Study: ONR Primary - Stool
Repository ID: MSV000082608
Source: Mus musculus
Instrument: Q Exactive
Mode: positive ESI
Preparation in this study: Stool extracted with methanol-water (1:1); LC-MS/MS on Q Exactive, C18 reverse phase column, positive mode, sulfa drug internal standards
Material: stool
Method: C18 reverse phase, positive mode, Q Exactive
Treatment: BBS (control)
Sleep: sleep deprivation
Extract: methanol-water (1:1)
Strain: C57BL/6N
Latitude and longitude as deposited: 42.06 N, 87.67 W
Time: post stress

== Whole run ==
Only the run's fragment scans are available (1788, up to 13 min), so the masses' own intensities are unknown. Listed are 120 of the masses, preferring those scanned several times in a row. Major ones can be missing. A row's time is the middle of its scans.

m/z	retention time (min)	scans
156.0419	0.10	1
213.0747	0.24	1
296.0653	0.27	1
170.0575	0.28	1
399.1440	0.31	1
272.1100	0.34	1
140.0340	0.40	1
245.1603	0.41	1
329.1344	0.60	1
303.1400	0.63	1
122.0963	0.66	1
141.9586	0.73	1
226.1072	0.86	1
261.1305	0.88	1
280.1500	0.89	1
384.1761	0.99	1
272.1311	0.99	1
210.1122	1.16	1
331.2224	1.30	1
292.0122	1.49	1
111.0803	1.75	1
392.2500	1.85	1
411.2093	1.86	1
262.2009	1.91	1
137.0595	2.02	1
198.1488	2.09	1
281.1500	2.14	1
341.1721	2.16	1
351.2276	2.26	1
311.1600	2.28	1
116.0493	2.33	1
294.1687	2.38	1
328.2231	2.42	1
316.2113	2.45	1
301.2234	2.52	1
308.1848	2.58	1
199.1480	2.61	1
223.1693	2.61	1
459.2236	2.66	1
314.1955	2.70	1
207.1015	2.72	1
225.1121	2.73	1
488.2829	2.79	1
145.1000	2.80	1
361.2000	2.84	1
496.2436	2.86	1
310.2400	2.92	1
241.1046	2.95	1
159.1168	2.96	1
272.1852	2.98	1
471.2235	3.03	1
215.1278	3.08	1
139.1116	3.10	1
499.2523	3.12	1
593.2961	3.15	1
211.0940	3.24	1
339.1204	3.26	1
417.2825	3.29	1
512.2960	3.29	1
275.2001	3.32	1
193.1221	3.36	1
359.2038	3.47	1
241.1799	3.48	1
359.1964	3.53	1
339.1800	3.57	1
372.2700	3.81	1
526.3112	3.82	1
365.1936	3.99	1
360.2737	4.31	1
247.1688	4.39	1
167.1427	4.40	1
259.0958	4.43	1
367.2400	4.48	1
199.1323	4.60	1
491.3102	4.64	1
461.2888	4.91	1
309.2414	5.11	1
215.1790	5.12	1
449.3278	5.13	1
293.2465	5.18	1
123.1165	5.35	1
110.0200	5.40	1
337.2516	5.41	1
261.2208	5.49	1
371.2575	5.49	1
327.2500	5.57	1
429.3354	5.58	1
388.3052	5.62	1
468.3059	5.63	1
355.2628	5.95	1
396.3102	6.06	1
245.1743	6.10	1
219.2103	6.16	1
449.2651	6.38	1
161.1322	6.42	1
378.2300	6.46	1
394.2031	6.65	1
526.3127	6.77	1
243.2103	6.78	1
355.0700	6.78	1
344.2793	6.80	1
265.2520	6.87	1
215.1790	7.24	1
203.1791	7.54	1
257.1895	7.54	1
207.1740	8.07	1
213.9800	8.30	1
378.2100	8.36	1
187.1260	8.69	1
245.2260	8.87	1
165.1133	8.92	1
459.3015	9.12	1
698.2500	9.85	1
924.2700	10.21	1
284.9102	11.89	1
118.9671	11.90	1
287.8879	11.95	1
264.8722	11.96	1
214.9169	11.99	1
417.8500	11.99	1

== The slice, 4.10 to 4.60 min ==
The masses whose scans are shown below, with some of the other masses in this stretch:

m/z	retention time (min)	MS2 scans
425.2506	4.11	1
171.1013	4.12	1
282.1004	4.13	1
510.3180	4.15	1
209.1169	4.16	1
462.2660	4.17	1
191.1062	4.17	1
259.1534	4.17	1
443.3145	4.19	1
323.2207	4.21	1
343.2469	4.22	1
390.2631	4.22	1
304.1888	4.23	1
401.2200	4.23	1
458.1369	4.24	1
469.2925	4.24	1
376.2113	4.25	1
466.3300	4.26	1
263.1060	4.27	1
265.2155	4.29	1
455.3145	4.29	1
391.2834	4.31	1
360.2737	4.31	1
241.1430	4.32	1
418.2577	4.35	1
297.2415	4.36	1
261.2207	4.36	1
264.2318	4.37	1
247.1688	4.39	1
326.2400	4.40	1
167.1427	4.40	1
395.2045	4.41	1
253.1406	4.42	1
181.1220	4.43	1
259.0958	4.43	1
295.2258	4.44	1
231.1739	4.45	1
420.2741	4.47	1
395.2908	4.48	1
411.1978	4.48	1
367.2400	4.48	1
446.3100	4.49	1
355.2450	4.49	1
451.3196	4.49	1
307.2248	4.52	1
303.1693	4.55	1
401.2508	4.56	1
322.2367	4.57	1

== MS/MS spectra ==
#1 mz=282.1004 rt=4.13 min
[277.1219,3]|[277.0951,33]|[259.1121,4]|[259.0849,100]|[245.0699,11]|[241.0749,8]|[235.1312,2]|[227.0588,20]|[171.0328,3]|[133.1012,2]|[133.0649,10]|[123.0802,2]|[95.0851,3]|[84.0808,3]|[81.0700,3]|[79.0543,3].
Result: Reads as metal adduct ion. Confidence 0.72.

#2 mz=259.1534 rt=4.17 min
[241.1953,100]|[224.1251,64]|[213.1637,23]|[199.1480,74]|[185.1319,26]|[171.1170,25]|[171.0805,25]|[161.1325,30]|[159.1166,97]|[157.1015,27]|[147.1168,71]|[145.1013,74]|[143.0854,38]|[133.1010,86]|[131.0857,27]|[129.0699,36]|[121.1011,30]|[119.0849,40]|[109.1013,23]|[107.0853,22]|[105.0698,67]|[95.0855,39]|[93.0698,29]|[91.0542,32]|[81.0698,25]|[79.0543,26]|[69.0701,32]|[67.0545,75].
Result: Tentative composition C13H23O5+. Confidence 0.53.
Annotated peaks:
- 67.0545 C5H7+
- 69.0701 C5H9+
- 79.0543 C6H7+
- 81.0698 C6H9+
- 91.0542 C7H7+
- 93.0698 C7H9+
- 95.0855 C7H11+
- 105.0698 C8H9+
- 107.0853 C8H11+
- 109.1013 C8H13+
- 119.0849 C9H11+
- 121.1011 C9H13+
- 129.0699 C10H9+
- 131.0857 C10H11+
- 133.1010 C10H13+
- 143.0854 C11H11+
- 145.1013 C11H13+
- 147.1168 C11H15+
- 157.1015 C12H13+
- 159.1166 C12H15+
- 161.1325 C12H17+
- 171.0805 C12H11O+

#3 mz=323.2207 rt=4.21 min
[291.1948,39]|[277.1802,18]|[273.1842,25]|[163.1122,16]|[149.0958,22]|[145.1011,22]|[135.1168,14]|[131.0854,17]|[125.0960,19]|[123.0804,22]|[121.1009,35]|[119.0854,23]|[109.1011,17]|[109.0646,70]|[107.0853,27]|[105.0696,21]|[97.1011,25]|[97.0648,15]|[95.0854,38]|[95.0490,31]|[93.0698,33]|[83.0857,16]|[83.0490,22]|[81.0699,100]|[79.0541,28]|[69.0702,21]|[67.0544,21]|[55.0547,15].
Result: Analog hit: FA 18:3;O2 | [M+H-H2O]+ | delta +30.0106 | +CH2O. Ion formula C19H31O4+. The scaffold is a hypothesis.
Annotated peaks:
- 55.0547 C4H7+
- 67.0544 C5H7+
- 69.0702 C5H9+
- 79.0541 C6H7+
- 81.0699 C6H9+
- 83.0490 C5H7O+
- 83.0857 C6H11+
- 93.0698 C7H9+
- 95.0490 C6H7O+
- 95.0854 C7H11+
- 97.0648 C6H9O+
- 97.1011 C7H13+
- 105.0696 C8H9+
- 107.0853 C8H11+
- 109.0646 C7H9O+
- 109.1011 C8H13+
- 119.0854 C9H11+
- 121.1009 C9H13+
- 123.0804 C8H11O+
- 125.0960 C8H13O+
- 131.0854 C10H11+
- 135.1168 C10H15+
- 145.1011 C11H13+
- 149.0958 C10H13O+
- 163.1122 C11H15O+

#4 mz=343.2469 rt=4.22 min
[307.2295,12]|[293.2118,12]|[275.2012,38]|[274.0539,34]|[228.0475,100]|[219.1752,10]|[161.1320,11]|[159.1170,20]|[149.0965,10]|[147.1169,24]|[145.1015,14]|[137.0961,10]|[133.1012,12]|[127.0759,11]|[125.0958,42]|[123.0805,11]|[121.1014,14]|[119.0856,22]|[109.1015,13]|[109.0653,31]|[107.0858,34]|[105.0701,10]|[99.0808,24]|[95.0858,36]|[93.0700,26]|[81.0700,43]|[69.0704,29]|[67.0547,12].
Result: C19H35O5+; most likely C19H34O5 as [M+H]+. No structure assigned. Confidence 0.81.
Annotated peaks:
- 67.0547 C5H7+
- 69.0704 C5H9+
- 81.0700 C6H9+
- 93.0700 C7H9+
- 95.0858 C7H11+
- 99.0808 C6H11O+
- 105.0701 C8H9+
- 107.0858 C8H11+
- 109.0653 C7H9O+
- 109.1015 C8H13+
- 119.0856 C9H11+
- 121.1014 C9H13+
- 123.0805 C8H11O+
- 125.0958 C8H13O+
- 127.0759 C7H11O2+
- 133.1012 C10H13+
- 137.0961 C9H13O+
- 145.1015 C11H13+
- 147.1169 C11H15+
- 149.0965 C10H13O+
- 159.1170 C12H15+
- 161.1320 C12H17+
- 275.2012 C18H27O2+
- 293.2118 C18H29O3+

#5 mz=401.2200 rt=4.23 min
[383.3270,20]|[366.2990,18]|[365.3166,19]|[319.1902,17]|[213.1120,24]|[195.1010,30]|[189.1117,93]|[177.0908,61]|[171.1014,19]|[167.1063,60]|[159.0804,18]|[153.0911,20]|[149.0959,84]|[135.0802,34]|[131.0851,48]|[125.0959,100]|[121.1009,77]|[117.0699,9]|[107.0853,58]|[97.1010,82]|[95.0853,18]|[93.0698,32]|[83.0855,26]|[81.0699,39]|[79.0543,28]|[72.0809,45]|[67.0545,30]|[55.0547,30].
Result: By mass alone: 171.1014 C9H15O3+, 153.0911 C9H13O2+, 149.0959 C10H13O+, 135.0802 C9H11O+, 131.0851 C10H11+, 125.0959 C8H13O+, 121.1009 C9H13+, 117.0699 C9H9+, 107.0853 C8H11+, 97.1010 C7H13+, 95.0853 C7H11+, 93.0698 C7H9+, 83.0855 C6H11+, 81.0699 C6H9+, 79.0543 C6H7+, 72.0809 C4H10N+, 67.0545 C5H7+, 55.0547 C4H7+.

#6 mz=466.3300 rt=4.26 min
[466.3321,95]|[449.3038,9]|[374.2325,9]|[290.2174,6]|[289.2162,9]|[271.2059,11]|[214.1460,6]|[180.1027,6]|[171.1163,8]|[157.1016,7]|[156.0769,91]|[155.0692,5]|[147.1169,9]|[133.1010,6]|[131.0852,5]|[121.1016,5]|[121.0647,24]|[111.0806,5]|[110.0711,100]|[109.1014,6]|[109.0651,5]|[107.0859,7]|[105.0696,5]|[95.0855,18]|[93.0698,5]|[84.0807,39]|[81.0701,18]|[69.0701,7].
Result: By mass alone: 171.1163 C13H15+, 157.1016 C12H13+, 156.0769 C6H10N3O2+, 147.1169 C11H15+, 133.1010 C10H13+, 121.0647 C8H9O+, 111.0806 C7H11O+, 110.0711 C5H8N3+, 109.1014 C8H13+, 107.0859 C8H11+, 95.0855 C7H11+, 84.0807 C5H10N+, 81.0701 C6H9+, 69.0701 C5H9+. Often a marker: 110.0711 (histidine immonium), 84.0807 (lysine or pipecolate immonium); isomers are possible.

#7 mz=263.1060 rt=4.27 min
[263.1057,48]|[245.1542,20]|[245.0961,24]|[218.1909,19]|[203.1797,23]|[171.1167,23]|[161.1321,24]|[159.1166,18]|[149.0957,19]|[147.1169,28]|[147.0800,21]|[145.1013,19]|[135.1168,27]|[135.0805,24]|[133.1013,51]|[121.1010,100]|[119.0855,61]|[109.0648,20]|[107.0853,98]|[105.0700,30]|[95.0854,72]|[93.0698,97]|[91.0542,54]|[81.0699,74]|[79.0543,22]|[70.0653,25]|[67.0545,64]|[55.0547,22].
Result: Precursor ion composition C18H15O2+; no structure assigned.
Annotated peaks:
- 55.0547 C4H7+
- 67.0545 C5H7+
- 79.0543 C6H7+
- 81.0699 C6H9+
- 91.0542 C7H7+
- 93.0698 C7H9+
- 105.0700 C8H9+
- 109.0648 C7H9O+
- 147.0800 C10H11O+
- 245.0961 C18H13O+ (loss of H2O)
- 263.1057 precursor

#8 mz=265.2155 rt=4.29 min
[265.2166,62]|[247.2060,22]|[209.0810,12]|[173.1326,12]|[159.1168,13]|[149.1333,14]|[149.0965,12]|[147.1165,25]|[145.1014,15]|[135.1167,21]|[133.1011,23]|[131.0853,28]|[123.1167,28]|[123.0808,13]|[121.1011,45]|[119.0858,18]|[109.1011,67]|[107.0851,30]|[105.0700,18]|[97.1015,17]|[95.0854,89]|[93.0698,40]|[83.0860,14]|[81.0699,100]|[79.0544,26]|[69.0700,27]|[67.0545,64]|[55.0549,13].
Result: The ion is C17H29O2+. Confidence 1.00.
Annotated peaks:
- 55.0549 C4H7+
- 67.0545 C5H7+
- 69.0700 C5H9+
- 79.0544 C6H7+
- 81.0699 C6H9+
- 83.0860 C6H11+
- 93.0698 C7H9+
- 95.0854 C7H11+
- 97.1015 C7H13+
- 105.0700 C8H9+
- 107.0851 C8H11+
- 109.1011 C8H13+
- 119.0858 C9H11+
- 121.1011 C9H13+
- 123.0808 C8H11O+
- 123.1167 C9H15+
- 131.0853 C10H11+
- 133.1011 C10H13+
- 135.1167 C10H15+
- 145.1014 C11H13+
- 147.1165 C11H15+
- 149.0965 C10H13O+
- 247.2060 C17H27O+ (loss of H2O)
- 265.2166 precursor

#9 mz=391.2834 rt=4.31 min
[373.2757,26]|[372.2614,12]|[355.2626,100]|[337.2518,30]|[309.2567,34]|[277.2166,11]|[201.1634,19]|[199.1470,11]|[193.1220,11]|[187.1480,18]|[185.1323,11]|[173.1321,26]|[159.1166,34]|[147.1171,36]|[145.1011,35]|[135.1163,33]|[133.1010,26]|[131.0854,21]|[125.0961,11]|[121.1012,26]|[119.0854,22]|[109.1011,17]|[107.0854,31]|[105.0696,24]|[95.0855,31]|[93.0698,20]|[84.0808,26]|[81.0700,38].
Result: The ion is best explained as C24H39O4+.
Annotated peaks:
- 81.0700 C6H9+
- 93.0698 C7H9+
- 95.0855 C7H11+
- 105.0696 C8H9+
- 107.0854 C8H11+
- 109.1011 C8H13+
- 119.0854 C9H11+
- 121.1012 C9H13+
- 125.0961 C8H13O+
- 131.0854 C10H11+
- 133.1010 C10H13+
- 135.1163 C10H15+
- 145.1011 C11H13+
- 147.1171 C11H15+
- 159.1166 C12H15+
- 173.1321 C13H17+
- 185.1323 C14H17+
- 187.1480 C14H19+
- 193.1220 C12H17O2+
- 199.1470 C15H19+
- 201.1634 C15H21+
- 277.2166 C18H29O2+
- 309.2567 C23H33+
- 337.2518 C24H33O+ (loss of 3 H2O)
- 355.2626 C24H35O2+ (loss of 2 H2O)

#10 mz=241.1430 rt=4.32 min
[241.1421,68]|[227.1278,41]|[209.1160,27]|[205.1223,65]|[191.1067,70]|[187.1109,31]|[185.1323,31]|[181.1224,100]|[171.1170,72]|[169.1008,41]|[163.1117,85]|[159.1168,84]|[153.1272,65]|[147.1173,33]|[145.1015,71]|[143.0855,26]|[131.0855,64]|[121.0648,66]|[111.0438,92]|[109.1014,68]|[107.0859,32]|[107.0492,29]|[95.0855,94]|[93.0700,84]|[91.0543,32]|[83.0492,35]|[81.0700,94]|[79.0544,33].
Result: C13H21O4+; most likely C13H20O4 as [M+H]+. No structure assigned. Confidence 0.82.
Chance of each structure for C13H20O4 [M+H]+:
- 2-heptyl-4-methylidene-5-oxooxolane-3-carboxylic acid, C=C1C(=O)OC(CCCCCCC)C1C(=O)O, p=0.06
- methyl 7-(3-hydroxy-5-oxocyclopenten-1-yl)heptanoate, COC(=O)CCCCCCC1=CC(O)CC1=O, p=0.04
- something else, p=0.90
Annotated peaks:
- 79.0544 C6H7+
- 81.0700 C6H9+
- 83.0492 C5H7O+
- 91.0543 C7H7+
- 93.0700 C7H9+
- 95.0855 C7H11+
- 107.0492 C7H7O+
- 107.0859 C8H11+
- 109.1014 C8H13+
- 111.0438 C6H7O2+
- 121.0648 C8H9O+
- 131.0855 C10H11+
- 143.0855 C11H11+
- 145.1015 C11H13+
- 147.1173 C11H15+ (loss of C2H6O4)
- 153.1272 C10H17O+ (loss of C3H4O3)
- 159.1168 C12H15+
- 163.1117 C11H15O+ (loss of C2H6O3)
- 169.1008 C13H13+
- 181.1224 C11H17O2+ (loss of C2H4O2)
- 187.1109 C13H15O+ (loss of 3 H2O)
- 191.1067 C12H15O2+
- 205.1223 C13H17O2+ (loss of 2 H2O)
- 209.1160 C12H17O3+ (loss of CH4O)
- 227.1278 C12H19O4+ (loss of CH2)
- 241.1421 precursor

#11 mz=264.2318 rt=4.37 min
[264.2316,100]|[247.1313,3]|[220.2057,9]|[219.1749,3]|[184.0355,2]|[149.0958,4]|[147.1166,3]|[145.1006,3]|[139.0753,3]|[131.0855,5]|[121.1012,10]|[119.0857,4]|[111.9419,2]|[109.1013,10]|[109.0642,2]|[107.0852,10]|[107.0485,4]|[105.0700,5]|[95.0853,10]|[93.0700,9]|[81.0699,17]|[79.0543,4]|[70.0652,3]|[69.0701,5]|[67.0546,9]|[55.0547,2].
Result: The ion is C17H30NO+. Confidence 0.95.
Annotated peaks:
- 55.0547 C4H7+
- 67.0546 C5H7+
- 69.0701 C5H9+
- 70.0652 C4H8N+
- 79.0543 C6H7+
- 81.0699 C6H9+
- 93.0700 C7H9+
- 95.0853 C7H11+
- 105.0700 C8H9+
- 107.0485 C7H7O+
- 107.0852 C8H11+
- 109.0642 C7H9O+
- 109.1013 C8H13+
- 119.0857 C9H11+
- 121.1012 C9H13+
- 131.0855 C10H11+
- 145.1006 C11H13+
- 147.1166 C11H15+
- 149.0958 C10H13O+
- 219.1749 C15H23O+ (loss of C2H7N)
- 220.2057 C15H26N+ (loss of C2H4O)
- 264.2316 precursor

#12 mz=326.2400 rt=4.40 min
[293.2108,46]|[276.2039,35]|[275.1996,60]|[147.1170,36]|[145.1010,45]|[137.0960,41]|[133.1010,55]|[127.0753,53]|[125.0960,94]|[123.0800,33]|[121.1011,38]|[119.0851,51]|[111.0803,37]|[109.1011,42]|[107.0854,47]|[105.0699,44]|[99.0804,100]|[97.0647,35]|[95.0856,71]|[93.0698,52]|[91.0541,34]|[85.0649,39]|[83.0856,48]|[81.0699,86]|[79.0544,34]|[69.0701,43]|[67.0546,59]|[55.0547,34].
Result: The ion is C19H33O4+. The selected precursor is its M+1 isotope peak. Confidence 0.90.

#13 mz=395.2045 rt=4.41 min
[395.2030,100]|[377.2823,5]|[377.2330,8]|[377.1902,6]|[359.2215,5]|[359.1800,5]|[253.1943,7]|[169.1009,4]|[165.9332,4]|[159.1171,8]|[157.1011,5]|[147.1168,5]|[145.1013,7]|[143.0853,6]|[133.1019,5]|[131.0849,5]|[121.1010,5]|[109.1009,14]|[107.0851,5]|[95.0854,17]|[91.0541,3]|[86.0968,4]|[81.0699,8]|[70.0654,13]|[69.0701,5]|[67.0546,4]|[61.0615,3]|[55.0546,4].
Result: Ion C23H25F2N4+; neutral C23H24F2N4, RDBE 13; structure open.
Annotated peaks:
- 55.0546 C4H7+
- 67.0546 C5H7+
- 69.0701 C5H9+
- 70.0654 C4H8N+
- 81.0699 C6H9+
- 86.0968 C5H12N+
- 91.0541 C7H7+
- 95.0854 C7H11+
- 107.0851 C8H11+
- 109.1009 C8H13+
- 121.1010 C9H13+
- 131.0849 C10H11+
- 133.1019 C10H13+
- 143.0853 C11H11+
- 145.1013 C11H13+
- 147.1168 C11H15+
- 157.1011 C12H13+
- 159.1171 C12H15+
- 169.1009 C13H13+
- 253.1943 C19H25+
- 359.1800 C23H22FN3+•
- 395.2030 precursor

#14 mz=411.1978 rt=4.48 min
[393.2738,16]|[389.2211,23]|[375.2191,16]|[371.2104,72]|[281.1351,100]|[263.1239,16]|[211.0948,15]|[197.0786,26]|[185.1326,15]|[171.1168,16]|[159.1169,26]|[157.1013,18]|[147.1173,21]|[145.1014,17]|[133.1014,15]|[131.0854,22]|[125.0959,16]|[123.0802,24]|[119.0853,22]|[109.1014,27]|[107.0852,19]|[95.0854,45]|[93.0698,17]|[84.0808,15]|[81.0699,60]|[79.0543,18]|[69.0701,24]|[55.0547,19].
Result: By mass alone: 171.1168 C13H15+, 159.1169 C12H15+, 157.1013 C12H13+, 147.1173 C11H15+, 145.1014 C11H13+, 133.1014 C10H13+, 131.0854 C10H11+, 125.0959 C8H13O+, 123.0802 C8H11O+, 119.0853 C9H11+, 109.1014 C8H13+, 107.0852 C8H11+, 95.0854 C7H11+, 93.0698 C7H9+, 84.0808 C5H10N+, 81.0699 C6H9+, 79.0543 C6H7+, 69.0701 C5H9+, 55.0547 C4H7+. Often a marker: 84.0808 (lysine or pipecolate immonium); isomers are possible.

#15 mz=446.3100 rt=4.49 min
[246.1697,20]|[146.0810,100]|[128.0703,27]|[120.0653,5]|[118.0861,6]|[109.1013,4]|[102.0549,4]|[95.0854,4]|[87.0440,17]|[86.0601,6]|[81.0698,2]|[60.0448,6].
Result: Formula only (level 4): C23H43NO7, [M+H]+.
Annotated peaks:
- 60.0448 C2H6NO+
- 86.0601 C4H8NO+
- 87.0440 C4H7O2+
- 109.1013 C8H13+
- 118.0861 C5H12NO2+
- 120.0653 C4H10NO3+
- 128.0703 C6H10NO2+
- 146.0810 C6H12NO3+
- 246.1697 C12H24NO4+

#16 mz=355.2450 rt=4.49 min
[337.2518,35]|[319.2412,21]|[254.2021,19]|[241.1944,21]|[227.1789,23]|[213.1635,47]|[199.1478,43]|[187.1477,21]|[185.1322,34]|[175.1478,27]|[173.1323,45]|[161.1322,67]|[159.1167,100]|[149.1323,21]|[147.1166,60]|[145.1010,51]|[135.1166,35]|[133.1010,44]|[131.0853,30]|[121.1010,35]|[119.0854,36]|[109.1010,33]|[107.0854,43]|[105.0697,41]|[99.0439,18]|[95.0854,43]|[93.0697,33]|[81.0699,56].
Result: Level 4: C18H36O5 | [M+Na]+.
Annotated peaks:
- 81.0699 C6H9+
- 93.0697 C7H9+
- 95.0854 C7H11+
- 99.0439 C5H7O2+
- 105.0697 C8H9+
- 107.0854 C8H11+
- 109.1010 C8H13+
- 119.0854 C9H11+
- 121.1010 C9H13+
- 131.0853 C10H11+
- 133.1010 C10H13+
- 135.1166 C10H15+
- 145.1010 C11H13+
- 147.1166 C11H15+
- 149.1323 C11H17+
- 159.1167 C12H15+
- 161.1322 C12H17+
- 173.1323 C13H17+
- 175.1478 C13H19+
- 185.1322 C14H17+
- 187.1477 C14H19+
- 199.1478 C15H19+
- 213.1635 C16H21+
- 227.1789 C17H23+

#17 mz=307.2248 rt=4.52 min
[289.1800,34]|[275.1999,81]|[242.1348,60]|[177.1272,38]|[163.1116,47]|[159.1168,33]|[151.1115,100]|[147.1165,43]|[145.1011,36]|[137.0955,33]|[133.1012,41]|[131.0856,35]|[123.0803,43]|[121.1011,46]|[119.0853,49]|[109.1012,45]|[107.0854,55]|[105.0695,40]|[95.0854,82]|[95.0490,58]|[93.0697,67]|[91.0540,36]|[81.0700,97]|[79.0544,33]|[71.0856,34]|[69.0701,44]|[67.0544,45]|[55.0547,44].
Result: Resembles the [M+H-H2O]+ spectrum of FA 18:3;O2 (m/z 293.2111); the precursor differs by +CH2. Ion formula C19H31O3+. Likely change: one more CH2 (methylated form or homolog). The formula is firmer than the structure.
Annotated peaks:
- 55.0547 C4H7+
- 67.0544 C5H7+
- 69.0701 C5H9+
- 79.0544 C6H7+
- 81.0700 C6H9+
- 91.0540 C7H7+
- 93.0697 C7H9+
- 95.0490 C6H7O+
- 95.0854 C7H11+
- 105.0695 C8H9+
- 107.0854 C8H11+
- 109.1012 C8H13+
- 119.0853 C9H11+
- 121.1011 C9H13+
- 123.0803 C8H11O+
- 131.0856 C10H11+
- 133.1012 C10H13+
- 137.0955 C9H13O+
- 145.1011 C11H13+
- 147.1165 C11H15+
- 151.1115 C10H15O+
- 159.1168 C12H15+
- 163.1116 C11H15O+
- 177.1272 C12H17O+
- 275.1999 C18H27O2+ (loss of CH4O)

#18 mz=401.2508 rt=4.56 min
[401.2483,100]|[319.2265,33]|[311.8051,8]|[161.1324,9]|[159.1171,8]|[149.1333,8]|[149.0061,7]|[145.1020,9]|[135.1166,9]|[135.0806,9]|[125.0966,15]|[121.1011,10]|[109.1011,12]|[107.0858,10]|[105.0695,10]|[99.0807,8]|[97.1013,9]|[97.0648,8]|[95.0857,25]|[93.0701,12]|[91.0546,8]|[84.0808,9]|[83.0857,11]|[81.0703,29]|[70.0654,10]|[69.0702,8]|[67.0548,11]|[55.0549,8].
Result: By mass alone: 161.1324 C12H17+, 159.1171 C12H15+, 135.1166 C10H15+, 135.0806 C9H11O+, 125.0966 C8H13O+, 121.1011 C9H13+, 109.1011 C8H13+, 107.0858 C8H11+, 105.0695 C8H9+, 99.0807 C6H11O+, 97.1013 C7H13+, 97.0648 C6H9O+, 95.0857 C7H11+, 93.0701 C7H9+, 91.0546 C7H7+, 84.0808 C5H10N+, 83.0857 C6H11+, 81.0703 C6H9+, 70.0654 C4H8N+, 69.0702 C5H9+, 67.0548 C5H7+. Often a marker: 91.0546 (benzyl or tropylium), 84.0808 (lysine or pipecolate immonium), 70.0654 (proline immonium); isomers are possible.

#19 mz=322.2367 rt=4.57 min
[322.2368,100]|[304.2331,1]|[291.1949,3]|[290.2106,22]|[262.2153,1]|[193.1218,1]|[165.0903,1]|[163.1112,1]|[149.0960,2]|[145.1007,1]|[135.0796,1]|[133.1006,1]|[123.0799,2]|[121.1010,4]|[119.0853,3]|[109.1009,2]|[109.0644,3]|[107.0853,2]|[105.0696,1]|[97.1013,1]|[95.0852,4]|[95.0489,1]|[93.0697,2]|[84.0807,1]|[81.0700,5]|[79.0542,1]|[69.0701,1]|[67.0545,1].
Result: The ion is C19H32NO3+. Confidence 0.97.
Annotated peaks:
- 67.0545 C5H7+
- 69.0701 C5H9+
- 79.0542 C6H7+
- 81.0700 C6H9+
- 84.0807 C5H10N+
- 93.0697 C7H9+
- 95.0489 C6H7O+
- 95.0852 C7H11+
- 97.1013 C7H13+
- 105.0696 C8H9+
- 107.0853 C8H11+
- 109.0644 C7H9O+
- 109.1009 C8H13+
- 119.0853 C9H11+
- 121.1010 C9H13+
- 123.0799 C8H11O+
- 133.1006 C10H13+
- 135.0796 C9H11O+
- 145.1007 C11H13+
- 149.0960 C10H13O+
- 163.1112 C11H15O+
- 165.0903 C10H13O2+
- 193.1218 C12H17O2+
- 262.2153 C17H28NO+ (loss of C2H4O2)
- 290.2106 C18H28NO2+ (loss of CH4O)
- 291.1949 C18H27O3+ (loss of CH5N)
- 322.2368 precursor

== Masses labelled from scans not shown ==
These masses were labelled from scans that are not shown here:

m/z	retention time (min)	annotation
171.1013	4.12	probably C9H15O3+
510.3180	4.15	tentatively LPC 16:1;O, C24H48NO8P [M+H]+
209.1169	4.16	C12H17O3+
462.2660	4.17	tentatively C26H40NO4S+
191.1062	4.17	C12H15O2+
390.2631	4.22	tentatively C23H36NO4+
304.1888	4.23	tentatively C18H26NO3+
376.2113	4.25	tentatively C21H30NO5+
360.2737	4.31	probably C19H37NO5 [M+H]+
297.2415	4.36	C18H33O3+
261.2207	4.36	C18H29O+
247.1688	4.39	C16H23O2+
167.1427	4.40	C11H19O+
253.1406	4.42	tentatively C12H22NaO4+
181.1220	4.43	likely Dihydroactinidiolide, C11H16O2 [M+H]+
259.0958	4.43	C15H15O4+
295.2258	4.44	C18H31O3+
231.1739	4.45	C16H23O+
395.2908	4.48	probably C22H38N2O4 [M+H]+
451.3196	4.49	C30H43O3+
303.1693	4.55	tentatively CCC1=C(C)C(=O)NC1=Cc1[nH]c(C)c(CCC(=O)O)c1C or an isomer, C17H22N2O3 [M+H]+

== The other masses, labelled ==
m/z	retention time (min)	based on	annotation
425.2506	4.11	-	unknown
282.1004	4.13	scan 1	probably a metal adduct ion
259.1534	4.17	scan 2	tentatively C13H23O5+
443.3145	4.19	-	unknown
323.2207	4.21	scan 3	C19H31O4+
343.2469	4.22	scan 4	probably C19H34O5 [M+H]+
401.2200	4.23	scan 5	unknown
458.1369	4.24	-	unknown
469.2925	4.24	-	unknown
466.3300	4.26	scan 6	unknown
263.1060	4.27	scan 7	C18H15O2+
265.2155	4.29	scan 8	C17H29O2+
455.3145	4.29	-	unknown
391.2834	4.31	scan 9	C24H39O4+
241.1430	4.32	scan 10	probably C13H20O4 [M+H]+
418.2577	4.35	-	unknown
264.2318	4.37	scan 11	C17H30NO+
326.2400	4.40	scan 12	perhaps an isotope peak of C19H33O4+
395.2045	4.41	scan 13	C23H25F2N4+
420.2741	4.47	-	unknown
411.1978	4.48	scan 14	unknown
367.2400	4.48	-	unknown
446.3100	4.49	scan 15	probably C23H43NO7 [M+H]+
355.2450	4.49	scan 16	probably C18H36O5 [M+Na]+
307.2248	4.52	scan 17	C19H31O3+
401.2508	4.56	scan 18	unknown
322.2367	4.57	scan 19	C19H32NO3+